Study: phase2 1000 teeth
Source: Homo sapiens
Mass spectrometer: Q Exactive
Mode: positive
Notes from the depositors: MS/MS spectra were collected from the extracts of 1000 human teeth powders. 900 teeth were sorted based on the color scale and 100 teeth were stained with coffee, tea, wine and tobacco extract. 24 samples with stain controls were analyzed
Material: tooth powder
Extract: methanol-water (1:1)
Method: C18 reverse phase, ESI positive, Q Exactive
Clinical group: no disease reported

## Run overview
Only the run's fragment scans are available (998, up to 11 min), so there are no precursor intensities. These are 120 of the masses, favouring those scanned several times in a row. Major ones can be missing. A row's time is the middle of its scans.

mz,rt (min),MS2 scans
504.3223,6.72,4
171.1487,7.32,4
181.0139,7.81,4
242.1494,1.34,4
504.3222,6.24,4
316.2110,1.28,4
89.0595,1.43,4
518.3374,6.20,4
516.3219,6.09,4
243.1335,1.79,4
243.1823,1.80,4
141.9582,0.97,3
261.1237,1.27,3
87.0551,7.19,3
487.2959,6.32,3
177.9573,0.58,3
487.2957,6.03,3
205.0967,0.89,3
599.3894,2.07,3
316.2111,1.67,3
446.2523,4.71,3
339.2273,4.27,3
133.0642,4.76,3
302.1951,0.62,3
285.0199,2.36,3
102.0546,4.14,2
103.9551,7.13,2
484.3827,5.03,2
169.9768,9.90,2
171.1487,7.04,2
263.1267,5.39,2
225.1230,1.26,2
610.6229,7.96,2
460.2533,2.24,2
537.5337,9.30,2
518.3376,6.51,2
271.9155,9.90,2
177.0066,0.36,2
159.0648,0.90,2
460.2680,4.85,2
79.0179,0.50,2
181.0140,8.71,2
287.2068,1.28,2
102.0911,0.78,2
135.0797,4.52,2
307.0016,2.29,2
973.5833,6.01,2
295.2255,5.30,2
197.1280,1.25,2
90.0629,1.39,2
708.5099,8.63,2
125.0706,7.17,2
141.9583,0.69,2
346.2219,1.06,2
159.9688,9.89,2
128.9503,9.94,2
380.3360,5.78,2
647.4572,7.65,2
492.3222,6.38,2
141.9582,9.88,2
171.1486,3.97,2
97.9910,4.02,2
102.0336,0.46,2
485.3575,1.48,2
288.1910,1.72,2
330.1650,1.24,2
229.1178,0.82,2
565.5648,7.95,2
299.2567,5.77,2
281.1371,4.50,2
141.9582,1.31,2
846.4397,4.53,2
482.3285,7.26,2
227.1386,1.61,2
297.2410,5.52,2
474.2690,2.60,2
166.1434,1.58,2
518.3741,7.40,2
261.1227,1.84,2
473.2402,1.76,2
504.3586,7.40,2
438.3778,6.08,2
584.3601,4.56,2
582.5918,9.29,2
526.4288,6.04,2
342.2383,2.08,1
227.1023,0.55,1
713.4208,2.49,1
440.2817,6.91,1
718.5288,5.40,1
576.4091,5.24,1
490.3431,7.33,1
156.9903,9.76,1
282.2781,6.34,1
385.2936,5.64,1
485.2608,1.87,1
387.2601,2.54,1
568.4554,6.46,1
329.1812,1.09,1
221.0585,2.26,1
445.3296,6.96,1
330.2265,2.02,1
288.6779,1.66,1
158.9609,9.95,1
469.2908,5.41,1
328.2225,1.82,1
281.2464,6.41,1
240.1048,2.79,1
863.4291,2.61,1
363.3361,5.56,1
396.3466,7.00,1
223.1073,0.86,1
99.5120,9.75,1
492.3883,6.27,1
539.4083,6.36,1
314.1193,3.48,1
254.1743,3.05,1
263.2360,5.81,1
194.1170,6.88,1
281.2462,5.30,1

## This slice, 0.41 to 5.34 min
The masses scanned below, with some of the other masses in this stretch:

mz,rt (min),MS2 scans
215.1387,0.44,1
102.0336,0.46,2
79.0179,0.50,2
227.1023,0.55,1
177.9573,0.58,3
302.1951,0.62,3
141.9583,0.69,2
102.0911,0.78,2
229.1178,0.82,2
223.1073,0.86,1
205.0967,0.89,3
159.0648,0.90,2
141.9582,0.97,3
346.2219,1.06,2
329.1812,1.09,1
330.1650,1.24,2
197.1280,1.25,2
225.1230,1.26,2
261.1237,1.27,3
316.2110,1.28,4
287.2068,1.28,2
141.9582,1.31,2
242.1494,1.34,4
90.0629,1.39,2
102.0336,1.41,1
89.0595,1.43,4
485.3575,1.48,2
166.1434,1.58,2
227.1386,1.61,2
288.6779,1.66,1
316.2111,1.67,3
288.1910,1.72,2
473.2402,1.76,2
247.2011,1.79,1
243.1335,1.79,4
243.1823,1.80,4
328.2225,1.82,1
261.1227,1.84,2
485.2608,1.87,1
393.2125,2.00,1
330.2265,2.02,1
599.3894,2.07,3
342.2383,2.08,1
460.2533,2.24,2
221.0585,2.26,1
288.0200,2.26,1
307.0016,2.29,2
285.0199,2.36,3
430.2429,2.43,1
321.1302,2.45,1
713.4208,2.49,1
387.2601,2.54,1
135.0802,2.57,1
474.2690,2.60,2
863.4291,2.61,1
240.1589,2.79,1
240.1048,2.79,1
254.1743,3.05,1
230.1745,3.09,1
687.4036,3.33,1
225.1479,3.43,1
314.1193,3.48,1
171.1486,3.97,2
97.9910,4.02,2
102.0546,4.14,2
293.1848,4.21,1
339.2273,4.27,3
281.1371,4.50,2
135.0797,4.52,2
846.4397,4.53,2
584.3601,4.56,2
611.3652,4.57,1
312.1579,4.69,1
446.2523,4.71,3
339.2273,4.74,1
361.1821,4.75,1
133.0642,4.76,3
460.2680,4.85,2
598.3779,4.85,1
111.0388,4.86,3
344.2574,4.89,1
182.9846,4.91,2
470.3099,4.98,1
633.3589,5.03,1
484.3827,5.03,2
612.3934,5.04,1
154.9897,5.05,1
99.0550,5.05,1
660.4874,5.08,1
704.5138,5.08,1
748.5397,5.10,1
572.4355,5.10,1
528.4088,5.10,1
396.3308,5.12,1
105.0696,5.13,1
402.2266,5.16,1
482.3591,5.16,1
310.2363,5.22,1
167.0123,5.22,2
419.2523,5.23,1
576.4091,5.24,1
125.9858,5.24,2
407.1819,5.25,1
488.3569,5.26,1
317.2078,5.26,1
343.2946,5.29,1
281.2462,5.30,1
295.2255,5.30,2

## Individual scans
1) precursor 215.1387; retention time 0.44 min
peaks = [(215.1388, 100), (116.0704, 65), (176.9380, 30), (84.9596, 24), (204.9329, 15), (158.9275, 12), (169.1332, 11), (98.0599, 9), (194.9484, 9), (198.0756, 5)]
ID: Ion C10H19N2O3+, likely [M+H]+ of C10H18N2O3; structure open.

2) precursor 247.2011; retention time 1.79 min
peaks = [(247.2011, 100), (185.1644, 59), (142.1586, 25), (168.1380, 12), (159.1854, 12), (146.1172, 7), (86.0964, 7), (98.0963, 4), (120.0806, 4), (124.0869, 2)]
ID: Ion C12H27N2O3+, likely [M+H]+ of C12H26N2O3; structure open. Confidence 0.84. Class: Carboxylic acids and derivatives.
Chance of each structure for C12H26N2O3 [M+H]+:
- NCCCCCCCCCNC(=O)OCCO (in silico): 13%
- not listed: 87%
Annotated peaks:
- 247.2011 precursor
- 185.1644 C10H21N2O+ (C2H6O2 lost)
- 168.1380 C10H18NO+
- 159.1854 C9H23N2+ (C3H4O3 lost)
- 146.1172 C7H16NO2+
- 142.1586 C9H20N+
- 120.0806 C8H10N+
- 98.0963 C6H12N+
- 86.0964 C5H12N+

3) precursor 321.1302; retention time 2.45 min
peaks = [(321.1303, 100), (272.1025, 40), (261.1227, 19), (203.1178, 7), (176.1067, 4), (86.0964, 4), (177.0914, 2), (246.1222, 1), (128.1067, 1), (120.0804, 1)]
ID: The ion is C15H22NaO6+. Another ion of the same compound would help confirm this.

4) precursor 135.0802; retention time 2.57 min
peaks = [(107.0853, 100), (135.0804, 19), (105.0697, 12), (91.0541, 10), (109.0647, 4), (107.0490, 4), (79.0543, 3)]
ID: Ion C9H11O+, likely [M+H]+ of C9H10O; structure open. Confidence 0.88.
Chance of each structure for C9H10O [M+H]+:
- 3,4-Dimethylbenzaldehyde, Cc1ccc(C=O)cc1C: 15%
- 2,4-Dimethylbenzaldehyde, Cc1ccc(C=O)c(C)c1: 7%
- 3,5-Dimethylbenzaldehyde, Cc1cc(C)cc(C=O)c1: 4%
- not listed: 74%
Annotated peaks:
- 135.0804 precursor
- 109.0647 C7H9O+ (C2H2 lost)
- 107.0853 C8H11+ (CO lost)
- 107.0490 C7H7O+ (C2H4 lost)
- 105.0697 C8H9+ (CH2O lost)
- 91.0541 C7H7+ (C2H4O lost)

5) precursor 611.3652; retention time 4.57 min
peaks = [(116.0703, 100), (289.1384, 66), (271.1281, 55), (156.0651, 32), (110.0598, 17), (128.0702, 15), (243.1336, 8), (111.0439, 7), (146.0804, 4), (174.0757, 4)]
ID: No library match. Formula: undetermined. Small ions: 156.0651 C7H10NO3+, 128.0702 C6H10NO2+, 116.0703 C5H10NO2+, 111.0439 C6H7O2+, 110.0598 C6H8NO+.

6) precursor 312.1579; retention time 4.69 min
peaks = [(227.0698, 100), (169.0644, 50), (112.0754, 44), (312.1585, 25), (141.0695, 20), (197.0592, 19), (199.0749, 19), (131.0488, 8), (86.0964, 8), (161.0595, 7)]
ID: Likely Piperettine, O=C(C=CC=CC=Cc1ccc2c(c1)OCO2)N1CCCCC1 (C19H21NO3, [M+H]+). Confidence 0.71.
Chance of each structure for C19H21NO3 [M+H]+:
- Piperettine, O=C(C=CC=CC=Cc1ccc2c(c1)OCO2)N1CCCCC1: 71%
- not listed: 29%
Annotated peaks:
- 312.1585 precursor
- 227.0698 C14H11O3+ (piece *C(=O)C=CC=CC=Cc1ccc2c(c1)OCO2)
- 199.0749 C13H11O2+ (piece *C=CC=CC=Cc1ccc2c(c1)OCO2)
- 197.0592 C13H9O2+
- 169.0644 C12H9O+
- 161.0595 C10H9O2+
- 141.0695 C11H9+
- 131.0488 C9H7O+
- 112.0754 C6H10NO+ (piece *C(=O)N1CCCCC1)
- 86.0964 C5H12N+ (piece *N1CCCCC1)

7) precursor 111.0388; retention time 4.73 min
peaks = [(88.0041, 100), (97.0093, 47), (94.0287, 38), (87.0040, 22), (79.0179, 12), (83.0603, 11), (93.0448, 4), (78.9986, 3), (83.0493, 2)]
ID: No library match. Formula: undetermined.

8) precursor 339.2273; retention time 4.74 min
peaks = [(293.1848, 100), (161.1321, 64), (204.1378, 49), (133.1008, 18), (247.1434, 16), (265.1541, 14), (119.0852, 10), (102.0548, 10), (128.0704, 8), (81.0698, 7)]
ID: Ion C18H31N2O4+, likely [M+H]+ of C18H30N2O4; structure open. Confidence 0.72.
Annotated peaks:
- 293.1848 C16H25N2O3+ (C2H6O lost)
- 265.1541 C14H21N2O3+ (C4H10O lost)
- 204.1378 C13H18NO+
- 161.1321 C12H17+
- 133.1008 C10H13+
- 128.0704 C6H10NO2+
- 119.0852 C9H11+
- 102.0548 C4H8NO2+
- 81.0698 C6H9+

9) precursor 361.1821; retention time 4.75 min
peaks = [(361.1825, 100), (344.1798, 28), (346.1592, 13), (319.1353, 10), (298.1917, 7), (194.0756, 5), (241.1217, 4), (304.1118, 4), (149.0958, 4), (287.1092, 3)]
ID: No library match. Candidate ion formulas, none certain: C21H29O3S+, score 0.89. Assuming C21H29O3S+: fragments: 319.1353 C18H23O3S+, 287.1092 C17H19O2S+, 241.1217 C16H17O2+, 149.0958 C10H13O+. Precursor loses C3H6 to 319.1353.

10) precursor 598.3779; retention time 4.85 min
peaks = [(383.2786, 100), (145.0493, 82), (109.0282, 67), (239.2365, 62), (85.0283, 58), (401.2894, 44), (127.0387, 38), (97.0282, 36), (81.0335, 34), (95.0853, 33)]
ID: The ion is C28H56NO12+. Confidence 1.00.
Annotated peaks:
- 401.2894 C22H41O6+
- 239.2365 C16H31O+
- 145.0493 C6H9O4+
- 127.0387 C6H7O3+
- 109.0282 C6H5O2+
- 97.0282 C5H5O2+
- 95.0853 C7H11+
- 85.0283 C4H5O2+
- 81.0335 C5H5O+

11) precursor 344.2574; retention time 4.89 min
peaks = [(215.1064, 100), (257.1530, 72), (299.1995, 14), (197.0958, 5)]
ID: Tentative composition C22H34NO2+. Confidence 0.81.
Annotated peaks:
- 299.1995 C20H27O2+ (C2H7N lost)
- 257.1530 C17H21O2+ (C5H13N lost)
- 215.1064 C14H15O2+

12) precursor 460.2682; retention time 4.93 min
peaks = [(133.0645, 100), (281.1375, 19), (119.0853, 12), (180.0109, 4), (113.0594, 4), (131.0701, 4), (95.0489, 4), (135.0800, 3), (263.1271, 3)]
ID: Tentative composition C26H38NO6+. Confidence 0.84.
Annotated peaks:
- 281.1375 C15H21O5+
- 133.0645 C9H9O+
- 119.0853 C9H11+

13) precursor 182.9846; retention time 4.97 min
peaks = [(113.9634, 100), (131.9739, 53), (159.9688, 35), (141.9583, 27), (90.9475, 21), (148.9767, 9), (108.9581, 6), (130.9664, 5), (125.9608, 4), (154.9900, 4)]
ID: Probably not a sample metabolite as such: iron adduct ion, FeC5H7N2O2+. Confidence 0.91.

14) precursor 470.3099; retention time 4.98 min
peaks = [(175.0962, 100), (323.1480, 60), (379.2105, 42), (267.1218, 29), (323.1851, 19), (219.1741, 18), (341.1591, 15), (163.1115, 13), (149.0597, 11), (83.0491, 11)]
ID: Ion C25H44NO7+, likely [M+NH4]+ of C25H40O7; structure open. Confidence 0.84.
Chance of each structure for C25H40O7 [M+NH4]+:
- CCC(=O)OCC(CO)(CO)COC(=O)CCc1cc(C(C)(C)C)c(O)c(C(C)(C)C)c1 (in silico): 20%
- not listed: 80%
Annotated peaks:
- 341.1591 C17H25O7+
- 323.1851 C18H27O5+
- 267.1218 C14H19O5+
- 219.1741 C15H23O+
- 175.0962 C8H15O4+
- 163.1115 C11H15O+
- 149.0597 C9H9O2+
- 83.0491 C5H7O+

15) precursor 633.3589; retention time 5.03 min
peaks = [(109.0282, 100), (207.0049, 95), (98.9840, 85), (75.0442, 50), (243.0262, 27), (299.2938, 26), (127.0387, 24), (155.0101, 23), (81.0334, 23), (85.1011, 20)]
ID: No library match. Candidate ion formulas, none certain: C33H54NaO10+, score 0.30. Small ions: 127.0387 C6H7O3+, 109.0282 C6H5O2+, 85.1011 C6H13+, 81.0334 C5H5O+, 75.0442 C3H7O2+.

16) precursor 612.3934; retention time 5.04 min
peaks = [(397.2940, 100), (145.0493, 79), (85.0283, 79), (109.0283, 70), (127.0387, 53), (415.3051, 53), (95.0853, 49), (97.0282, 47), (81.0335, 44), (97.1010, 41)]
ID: Ion C29H58NO12+, likely [M+NH4]+ of C29H54O12; structure open. Confidence 0.99.
Annotated peaks:
- 415.3051 C23H43O6+
- 145.0493 C6H9O4+
- 127.0387 C6H7O3+
- 109.0283 C6H5O2+
- 97.1010 C7H13+
- 97.0282 C5H5O2+
- 95.0853 C7H11+
- 85.0283 C4H5O2+
- 81.0335 C5H5O+

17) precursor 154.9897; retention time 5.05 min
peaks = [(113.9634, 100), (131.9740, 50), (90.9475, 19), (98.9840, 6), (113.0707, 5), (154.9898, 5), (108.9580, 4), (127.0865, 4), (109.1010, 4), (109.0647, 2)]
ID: Likely inorganic or metal-containing ion. Confidence 0.80.

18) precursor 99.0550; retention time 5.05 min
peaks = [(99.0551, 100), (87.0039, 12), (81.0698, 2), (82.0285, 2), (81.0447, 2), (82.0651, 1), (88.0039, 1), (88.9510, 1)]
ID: Ion C4H7N2O+, likely [M+H]+ of C4H6N2O; structure open.

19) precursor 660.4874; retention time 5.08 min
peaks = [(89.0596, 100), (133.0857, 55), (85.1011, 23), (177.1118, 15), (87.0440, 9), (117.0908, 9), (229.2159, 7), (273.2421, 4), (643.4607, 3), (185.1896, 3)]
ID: Tentatively CCCCCCCCCCOCCOCCOCCOCCOCCOCCOCCOCCOCCOCCOCCO or a related isomer (C32H66O12, [M+NH4]+). Confidence 0.59. Class: Organooxygen compounds.
Annotated peaks:
- 273.2421 C16H33O3+
- 229.2159 C14H29O2+
- 177.1118 C8H17O4+
- 133.0857 C6H13O3+
- 117.0908 C6H13O2+
- 89.0596 C4H9O2+
- 87.0440 C4H7O2+
- 85.1011 C6H13+

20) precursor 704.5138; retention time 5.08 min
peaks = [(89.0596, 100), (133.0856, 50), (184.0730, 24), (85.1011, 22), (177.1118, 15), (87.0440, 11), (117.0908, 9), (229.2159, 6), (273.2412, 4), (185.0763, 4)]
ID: Tentatively CCCCCCCCCCOCCOCCOCCOCCOCCOCCOCCOCCOCCOCCOCCOCCO or a related isomer (C34H70O13, [M+NH4]+). Confidence 0.54. Class: Organooxygen compounds.
Annotated peaks:
- 273.2412 C16H33O3+
- 229.2159 C14H29O2+
- 177.1118 C8H17O4+
- 133.0856 C6H13O3+
- 117.0908 C6H13O2+
- 89.0596 C4H9O2+
- 87.0440 C4H7O2+
- 85.1011 C6H13+

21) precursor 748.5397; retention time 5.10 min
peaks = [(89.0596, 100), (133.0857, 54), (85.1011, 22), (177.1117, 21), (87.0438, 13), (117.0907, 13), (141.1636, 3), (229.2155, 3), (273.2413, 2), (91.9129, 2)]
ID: Tentatively CCCCCCCCCCOCCOCCOCCOCCOCCOCCOCCOCCOCCOCCOCCOCCOCCO or a related isomer (C36H74O14, [M+NH4]+). Confidence 0.59. Class: Organooxygen compounds.
Annotated peaks:
- 177.1117 C8H17O4+
- 133.0857 C6H13O3+
- 117.0907 C6H13O2+
- 89.0596 C4H9O2+
- 87.0438 C4H7O2+
- 85.1011 C6H13+

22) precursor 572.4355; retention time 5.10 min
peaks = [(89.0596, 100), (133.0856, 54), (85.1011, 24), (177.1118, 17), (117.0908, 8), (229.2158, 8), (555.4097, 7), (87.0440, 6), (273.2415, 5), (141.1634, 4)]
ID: Tentatively CCCCCCCCCCOCCOCCOCCOCCOCCOCCOCCOCCOCCO or a related isomer (C28H58O10, [M+NH4]+). Confidence 0.52.
Annotated peaks:
- 555.4097 C28H59O10+ (NH3 lost)
- 273.2415 C16H33O3+
- 229.2158 C14H29O2+
- 177.1118 C8H17O4+
- 133.0856 C6H13O3+
- 117.0908 C6H13O2+
- 89.0596 C4H9O2+
- 87.0440 C4H7O2+
- 85.1011 C6H13+

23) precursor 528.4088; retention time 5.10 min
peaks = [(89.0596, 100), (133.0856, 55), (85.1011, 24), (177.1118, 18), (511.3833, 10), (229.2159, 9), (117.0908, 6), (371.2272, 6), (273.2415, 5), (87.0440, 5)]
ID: Tentatively CCCCCCCCCCOCCOCCOCCOCCOCCOCCOCCOCCO or a related isomer (C26H54O9, [M+NH4]+). Confidence 0.70. Class: Organooxygen compounds.
Annotated peaks:
- 511.3833 C26H55O9+ (NH3 lost)
- 371.2272 C16H35O9+
- 273.2415 C16H33O3+
- 229.2159 C14H29O2+
- 177.1118 C8H17O4+
- 133.0856 C6H13O3+
- 117.0908 C6H13O2+
- 89.0596 C4H9O2+
- 87.0440 C4H7O2+
- 85.1011 C6H13+

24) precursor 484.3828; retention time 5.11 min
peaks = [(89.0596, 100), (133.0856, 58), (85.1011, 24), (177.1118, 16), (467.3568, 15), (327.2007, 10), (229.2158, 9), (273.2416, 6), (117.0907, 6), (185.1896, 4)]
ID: Tentatively CCCCCCCCCCOCCOCCOCCOCCOCCOCCOCCO or a related isomer (C24H50O8, [M+NH4]+). Confidence 0.66.
Annotated peaks:
- 467.3568 C24H51O8+ (NH3 lost)
- 327.2007 C14H31O8+
- 229.2158 C14H29O2+
- 177.1118 C8H17O4+
- 133.0856 C6H13O3+
- 117.0907 C6H13O2+
- 89.0596 C4H9O2+
- 85.1011 C6H13+

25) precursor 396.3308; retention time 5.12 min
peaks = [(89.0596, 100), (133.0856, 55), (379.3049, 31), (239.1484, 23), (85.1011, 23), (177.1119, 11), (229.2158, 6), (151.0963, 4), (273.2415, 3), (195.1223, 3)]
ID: Tentatively 2-[2-[2-[2-(2-decoxyethoxy)ethoxy]ethoxy]ethoxy]ethanol, CCCCCCCCCCOCCOCCOCCOCCOCCO or a related isomer (C20H42O6, [M+NH4]+). Confidence 0.52.
Annotated peaks:
- 379.3049 C20H43O6+ (NH3 lost)
- 239.1484 C10H23O6+
- 177.1119 C8H17O4+
- 133.0856 C6H13O3+
- 89.0596 C4H9O2+
- 85.1011 C6H13+

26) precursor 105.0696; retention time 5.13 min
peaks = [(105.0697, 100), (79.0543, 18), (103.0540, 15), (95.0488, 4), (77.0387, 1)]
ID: The ion is C8H9+.

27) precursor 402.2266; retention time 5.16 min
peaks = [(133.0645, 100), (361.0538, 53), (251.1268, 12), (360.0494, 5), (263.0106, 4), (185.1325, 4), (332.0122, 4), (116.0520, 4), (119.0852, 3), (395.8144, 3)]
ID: Ion C23H32NO5+, likely [M+NH4]+ of C23H28O5; structure open. A better scan would help confirm this. Confidence 0.92.
Chance of each structure for C23H28O5 [M+NH4]+:
- C=C(C)C(=O)OCCOc1ccc(C(C)(C)c2ccc(OCCO)cc2)cc1 (in silico): 18%
- not listed: 82%
Annotated peaks:
- 251.1268 C14H19O4+
- 185.1325 C14H17+
- 133.0645 C9H9O+

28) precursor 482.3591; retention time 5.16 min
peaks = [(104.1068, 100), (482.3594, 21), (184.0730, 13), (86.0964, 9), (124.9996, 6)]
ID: Likely the lipid LPC O-16:0 (C24H52NO6P, [M+H]+). Confidence 0.84.
Annotated peaks:
- 482.3594 precursor
- 184.0730 C5H15NO4P+
- 124.9996 C2H6O4P+
- 104.1068 C5H14NO+
- 86.0964 C5H12N+

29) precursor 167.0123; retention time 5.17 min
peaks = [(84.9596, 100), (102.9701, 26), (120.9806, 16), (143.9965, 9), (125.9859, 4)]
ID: Likely inorganic or metal-containing ion. Confidence 0.80.

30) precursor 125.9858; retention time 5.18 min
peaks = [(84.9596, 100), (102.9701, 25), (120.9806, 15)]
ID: Probably not a sample metabolite as such: calcium adduct ion, CaC3H4NO2+. Confidence 0.65.

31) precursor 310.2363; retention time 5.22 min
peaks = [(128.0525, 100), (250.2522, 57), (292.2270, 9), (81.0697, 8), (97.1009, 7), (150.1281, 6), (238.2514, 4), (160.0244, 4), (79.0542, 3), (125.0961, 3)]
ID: Tentative composition C18H32NO3+. Some main peaks are unassigned, so the spectrum may be mixed.

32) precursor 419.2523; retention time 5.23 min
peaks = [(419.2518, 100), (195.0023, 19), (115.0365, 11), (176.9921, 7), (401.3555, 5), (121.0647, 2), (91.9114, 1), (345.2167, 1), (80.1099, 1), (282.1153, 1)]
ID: Tentative composition C23H35N2O5+. Another ion of the same compound would help confirm this.

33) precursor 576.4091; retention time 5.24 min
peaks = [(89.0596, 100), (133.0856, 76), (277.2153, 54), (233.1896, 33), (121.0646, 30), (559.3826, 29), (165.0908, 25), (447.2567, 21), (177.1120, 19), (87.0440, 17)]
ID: [M+NH4]+ of C30H54O9; best candidate, uncertain: Anapoe-X-114, CC(C)(C)CC(C)(C)c1ccc(OCCOCCOCCOCCOCCOCCOCCOCCO)cc1. Confidence 0.53.
Chance of each structure for C30H54O9 [M+NH4]+:
- Anapoe-X-114, CC(C)(C)CC(C)(C)c1ccc(OCCOCCOCCOCCOCCOCCOCCOCCO)cc1: 53%
- CCCCCCCCc1ccc(OCCOCCOCCOCCOCCOCCOCCOCCO)cc1: 11%
- not listed: 36%
Annotated peaks:
- 559.3826 C30H55O9+ (NH3 lost)
- 447.2567 C22H39O9+
- 277.2153 C18H29O2+
- 233.1896 C16H25O+
- 177.1120 C8H17O4+
- 165.0908 C10H13O2+
- 133.0856 C6H13O3+
- 121.0646 C8H9O+
- 89.0596 C4H9O2+
- 87.0440 C4H7O2+

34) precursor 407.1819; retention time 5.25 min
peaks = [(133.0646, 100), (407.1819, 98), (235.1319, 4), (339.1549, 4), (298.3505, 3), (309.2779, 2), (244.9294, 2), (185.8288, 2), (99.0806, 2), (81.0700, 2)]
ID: Tentative composition C23H28NaO5+. Confidence 0.76.
Annotated peaks:
- 407.1819 precursor
- 339.1549 C19H24NaO4+ (C4H4O lost)
- 235.1319 C14H19O3+
- 133.0646 C9H9O+

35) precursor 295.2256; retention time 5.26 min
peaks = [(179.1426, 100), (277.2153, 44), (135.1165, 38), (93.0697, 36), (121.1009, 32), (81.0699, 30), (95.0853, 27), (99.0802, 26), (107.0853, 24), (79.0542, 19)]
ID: C18H30O3, seen as [M+H]+: FA 18:3;O.
Annotated peaks:
- 277.2153 C18H29O2+ (H2O lost)
- 179.1426 C12H19O+
- 135.1165 C10H15+
- 121.1009 C9H13+
- 107.0853 C8H11+
- 99.0802 C6H11O+
- 95.0853 C7H11+
- 93.0697 C7H9+
- 81.0699 C6H9+
- 79.0542 C6H7+

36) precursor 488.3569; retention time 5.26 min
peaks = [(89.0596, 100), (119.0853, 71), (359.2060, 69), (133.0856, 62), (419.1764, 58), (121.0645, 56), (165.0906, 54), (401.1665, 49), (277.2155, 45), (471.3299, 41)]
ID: Likely CC(C)(C)CC(C)(C)c1ccc(OCCOCCOCCOCCOCCOCCO)cc1 (C26H46O7, [M+NH4]+). Confidence 0.74.
Chance of each structure for C26H46O7 [M+NH4]+:
- CC(C)(C)CC(C)(C)c1ccc(OCCOCCOCCOCCOCCOCCO)cc1: 74%
- not listed: 26%
Annotated peaks:
- 471.3299 C26H47O7+ (NH3 lost)
- 359.2060 C18H31O7+ (piece *c1ccc(OCCOCCOCCOCCOCCOCCO)cc1)
- 165.0906 C10H13O2+
- 121.0645 C8H9O+
- 119.0853 C9H11+

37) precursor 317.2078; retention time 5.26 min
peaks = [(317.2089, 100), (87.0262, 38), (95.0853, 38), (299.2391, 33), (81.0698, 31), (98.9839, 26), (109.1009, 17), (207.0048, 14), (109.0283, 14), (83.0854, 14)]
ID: Comes out with scan 35, and the two masses fit one molecule, C18H30O3, as [M+H]+ there and [M+Na]+ here. So this ion is probably C18H30NaO3+.
Annotated peaks:
- 317.2089 precursor
- 109.1009 C8H13+
- 109.0283 C6H5O2+
- 95.0853 C7H11+
- 83.0854 C6H11+
- 81.0698 C6H9+

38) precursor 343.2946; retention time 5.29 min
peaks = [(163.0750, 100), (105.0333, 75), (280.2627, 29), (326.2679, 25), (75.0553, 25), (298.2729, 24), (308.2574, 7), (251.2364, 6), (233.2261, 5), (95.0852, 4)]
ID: The ion is C19H39N2O3+. Confidence 0.99.
Annotated peaks:
- 326.2679 C19H36NO3+ (NH3 lost)
- 308.2574 C19H34NO2+ (H2O + NH3 lost)
- 298.2729 C18H36NO2+ (CH3NO lost)
- 280.2627 C18H34NO+ (CH5NO2 lost)
- 251.2364 C17H31O+ (C2H8N2O2 lost)
- 233.2261 C17H29+
- 163.0750 C10H11O2+
- 105.0333 C7H5O+
- 95.0852 C7H11+
- 75.0553 C2H7N2O+

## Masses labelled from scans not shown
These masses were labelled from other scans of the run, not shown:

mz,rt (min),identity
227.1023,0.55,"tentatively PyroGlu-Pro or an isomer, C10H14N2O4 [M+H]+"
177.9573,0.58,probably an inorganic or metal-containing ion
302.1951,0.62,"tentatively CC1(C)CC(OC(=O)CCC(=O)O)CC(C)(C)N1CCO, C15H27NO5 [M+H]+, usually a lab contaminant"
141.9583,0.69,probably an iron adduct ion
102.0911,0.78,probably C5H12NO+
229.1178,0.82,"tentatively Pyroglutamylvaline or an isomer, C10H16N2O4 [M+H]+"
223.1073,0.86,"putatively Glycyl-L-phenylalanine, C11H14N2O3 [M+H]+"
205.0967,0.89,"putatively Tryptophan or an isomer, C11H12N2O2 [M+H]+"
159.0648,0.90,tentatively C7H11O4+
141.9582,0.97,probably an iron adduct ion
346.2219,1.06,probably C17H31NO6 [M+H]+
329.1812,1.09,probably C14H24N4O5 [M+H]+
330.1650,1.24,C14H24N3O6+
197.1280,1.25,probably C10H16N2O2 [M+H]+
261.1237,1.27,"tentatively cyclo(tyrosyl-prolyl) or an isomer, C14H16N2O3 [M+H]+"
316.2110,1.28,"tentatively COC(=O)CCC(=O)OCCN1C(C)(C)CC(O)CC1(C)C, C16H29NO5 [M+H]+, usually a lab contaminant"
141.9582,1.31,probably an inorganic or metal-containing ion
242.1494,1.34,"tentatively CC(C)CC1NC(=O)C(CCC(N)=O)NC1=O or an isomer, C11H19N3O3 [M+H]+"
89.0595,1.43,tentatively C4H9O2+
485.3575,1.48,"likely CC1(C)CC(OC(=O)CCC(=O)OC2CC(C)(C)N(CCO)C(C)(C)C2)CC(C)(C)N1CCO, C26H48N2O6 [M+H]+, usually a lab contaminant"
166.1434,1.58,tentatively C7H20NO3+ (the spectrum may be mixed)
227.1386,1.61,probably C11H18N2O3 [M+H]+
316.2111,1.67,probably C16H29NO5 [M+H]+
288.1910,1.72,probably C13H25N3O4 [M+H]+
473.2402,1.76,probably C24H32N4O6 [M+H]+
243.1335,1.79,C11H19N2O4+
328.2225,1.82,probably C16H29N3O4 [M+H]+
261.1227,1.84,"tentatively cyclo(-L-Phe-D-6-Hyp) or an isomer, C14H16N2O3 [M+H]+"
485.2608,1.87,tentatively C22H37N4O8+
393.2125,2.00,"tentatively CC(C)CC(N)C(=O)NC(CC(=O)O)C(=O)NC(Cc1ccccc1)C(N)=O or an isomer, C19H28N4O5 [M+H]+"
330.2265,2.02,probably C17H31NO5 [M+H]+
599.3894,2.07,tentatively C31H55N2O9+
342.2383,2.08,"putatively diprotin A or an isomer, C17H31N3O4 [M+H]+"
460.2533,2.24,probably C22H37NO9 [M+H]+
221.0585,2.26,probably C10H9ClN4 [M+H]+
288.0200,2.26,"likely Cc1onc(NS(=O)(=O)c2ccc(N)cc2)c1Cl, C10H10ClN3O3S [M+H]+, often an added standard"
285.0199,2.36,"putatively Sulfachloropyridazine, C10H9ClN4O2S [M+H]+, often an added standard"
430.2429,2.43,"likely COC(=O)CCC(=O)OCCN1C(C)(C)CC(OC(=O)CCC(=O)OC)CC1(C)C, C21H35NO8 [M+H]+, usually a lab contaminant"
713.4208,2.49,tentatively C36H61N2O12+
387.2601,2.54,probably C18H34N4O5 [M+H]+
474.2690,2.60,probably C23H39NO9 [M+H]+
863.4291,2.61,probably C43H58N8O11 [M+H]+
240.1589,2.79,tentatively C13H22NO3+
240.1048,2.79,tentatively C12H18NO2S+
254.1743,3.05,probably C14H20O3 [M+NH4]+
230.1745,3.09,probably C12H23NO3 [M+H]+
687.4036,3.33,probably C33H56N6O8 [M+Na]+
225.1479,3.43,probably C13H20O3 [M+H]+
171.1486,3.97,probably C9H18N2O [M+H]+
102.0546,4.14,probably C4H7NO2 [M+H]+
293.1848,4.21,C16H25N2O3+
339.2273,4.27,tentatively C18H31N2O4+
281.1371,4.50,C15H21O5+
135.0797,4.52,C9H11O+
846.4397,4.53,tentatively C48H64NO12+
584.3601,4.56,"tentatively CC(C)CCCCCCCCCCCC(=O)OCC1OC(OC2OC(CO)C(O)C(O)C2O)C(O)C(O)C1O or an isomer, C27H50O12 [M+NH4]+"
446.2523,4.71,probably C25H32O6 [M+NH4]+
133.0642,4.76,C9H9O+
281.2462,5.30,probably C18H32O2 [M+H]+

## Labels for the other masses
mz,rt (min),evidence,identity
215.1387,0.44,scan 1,probably C10H18N2O3 [M+H]+
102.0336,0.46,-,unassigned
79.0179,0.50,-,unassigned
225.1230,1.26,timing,probably [M+H-NH3]+ of the molecule that gives 242.1494 (tentatively CC(C)CC1NC(=O)C(CCC(N)=O)NC1=O or an isomer)
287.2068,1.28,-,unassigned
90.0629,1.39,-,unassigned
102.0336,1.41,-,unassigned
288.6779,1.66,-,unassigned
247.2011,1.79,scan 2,probably C12H26N2O3 [M+H]+
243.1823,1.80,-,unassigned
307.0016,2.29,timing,"probably [M+Na]+ of the molecule that gives 285.0199 (putatively Sulfachloropyridazine), often an added standard"
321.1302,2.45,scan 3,probably C15H22NaO6+
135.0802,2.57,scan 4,probably C9H10O [M+H]+
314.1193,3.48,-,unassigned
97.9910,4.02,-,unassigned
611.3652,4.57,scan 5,unassigned
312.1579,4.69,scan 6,"likely Piperettine, C19H21NO3 [M+H]+"
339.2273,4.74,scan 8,probably C18H30N2O4 [M+H]+
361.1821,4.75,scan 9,unassigned
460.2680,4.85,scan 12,tentatively C26H38NO6+
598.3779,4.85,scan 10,C28H56NO12+
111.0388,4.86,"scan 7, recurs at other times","unassigned (perhaps background, or a peak's tail)"
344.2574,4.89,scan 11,tentatively C22H34NO2+
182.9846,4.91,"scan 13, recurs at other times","probably an iron adduct ion (perhaps background, or a peak's tail)"
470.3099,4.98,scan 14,probably C25H40O7 [M+NH4]+
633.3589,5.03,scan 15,unassigned
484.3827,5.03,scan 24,"tentatively CCCCCCCCCCOCCOCCOCCOCCOCCOCCOCCO or an isomer, C24H50O8 [M+NH4]+, usually a lab contaminant"
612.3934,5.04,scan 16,probably C29H54O12 [M+NH4]+
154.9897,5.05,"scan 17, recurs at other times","probably an inorganic or metal-containing ion (perhaps background, or a peak's tail)"
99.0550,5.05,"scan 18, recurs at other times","probably C4H6N2O [M+H]+ (perhaps background, or a peak's tail)"
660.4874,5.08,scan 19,"tentatively CCCCCCCCCCOCCOCCOCCOCCOCCOCCOCCOCCOCCOCCOCCO or an isomer, C32H66O12 [M+NH4]+, usually a lab contaminant"
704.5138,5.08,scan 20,"tentatively CCCCCCCCCCOCCOCCOCCOCCOCCOCCOCCOCCOCCOCCOCCOCCO or an isomer, C34H70O13 [M+NH4]+, usually a lab contaminant"
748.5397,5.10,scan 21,"tentatively CCCCCCCCCCOCCOCCOCCOCCOCCOCCOCCOCCOCCOCCOCCOCCOCCO or an isomer, C36H74O14 [M+NH4]+, usually a lab contaminant"
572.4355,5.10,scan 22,"tentatively CCCCCCCCCCOCCOCCOCCOCCOCCOCCOCCOCCOCCO or an isomer, C28H58O10 [M+NH4]+, usually a lab contaminant"
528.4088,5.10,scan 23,"tentatively CCCCCCCCCCOCCOCCOCCOCCOCCOCCOCCOCCO or an isomer, C26H54O9 [M+NH4]+, usually a lab contaminant"
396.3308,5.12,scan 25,"tentatively 2-[2-[2-[2-(2-decoxyethoxy)ethoxy]ethoxy]ethoxy]ethanol or an isomer, C20H42O6 [M+NH4]+, usually a lab contaminant"
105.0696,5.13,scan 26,probably C8H9+
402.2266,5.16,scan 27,probably C23H28O5 [M+NH4]+
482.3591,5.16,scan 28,"likely LPC O-16:0, C24H52NO6P [M+H]+"
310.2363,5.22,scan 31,tentatively C18H32NO3+ (the spectrum may be mixed)
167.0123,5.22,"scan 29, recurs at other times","probably an inorganic or metal-containing ion (perhaps background, or a peak's tail)"
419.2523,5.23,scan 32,tentatively C23H35N2O5+
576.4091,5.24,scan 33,"tentatively Anapoe-X-114, C30H54O9 [M+NH4]+, usually a lab contaminant"
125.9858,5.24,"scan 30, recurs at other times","probably a calcium adduct ion (perhaps background, or a peak's tail)"
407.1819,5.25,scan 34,tentatively C23H28NaO5+
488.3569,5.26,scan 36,"likely CC(C)(C)CC(C)(C)c1ccc(OCCOCCOCCOCCOCCOCCO)cc1, C26H46O7 [M+NH4]+, usually a lab contaminant"
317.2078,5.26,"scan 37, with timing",probably [M+Na]+ of the molecule that gives 295.2255 (putatively FA 18:3;O)
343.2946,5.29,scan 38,C19H39N2O3+
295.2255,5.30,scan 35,"putatively FA 18:3;O, C18H30O3 [M+H]+"

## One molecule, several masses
- At 1.34 min, 2 masses probably come from one molecule, tentatively CC(C)CC1NC(=O)C(CCC(N)=O)NC1=O or an isomer (C11H19N3O3): 242.1494 [M+H]+ and 225.1230 [M+H-NH3]+.
- At 2.36 min, 2 masses probably come from one molecule, putatively Sulfachloropyridazine (C10H9ClN4O2S), often an added standard: 285.0199 [M+H]+ and 307.0016 [M+Na]+.
- At 5.30 min, 2 masses probably come from one molecule, putatively FA 18:3;O (C18H30O3): 295.2255 [M+H]+ and 317.2078 [M+Na]+.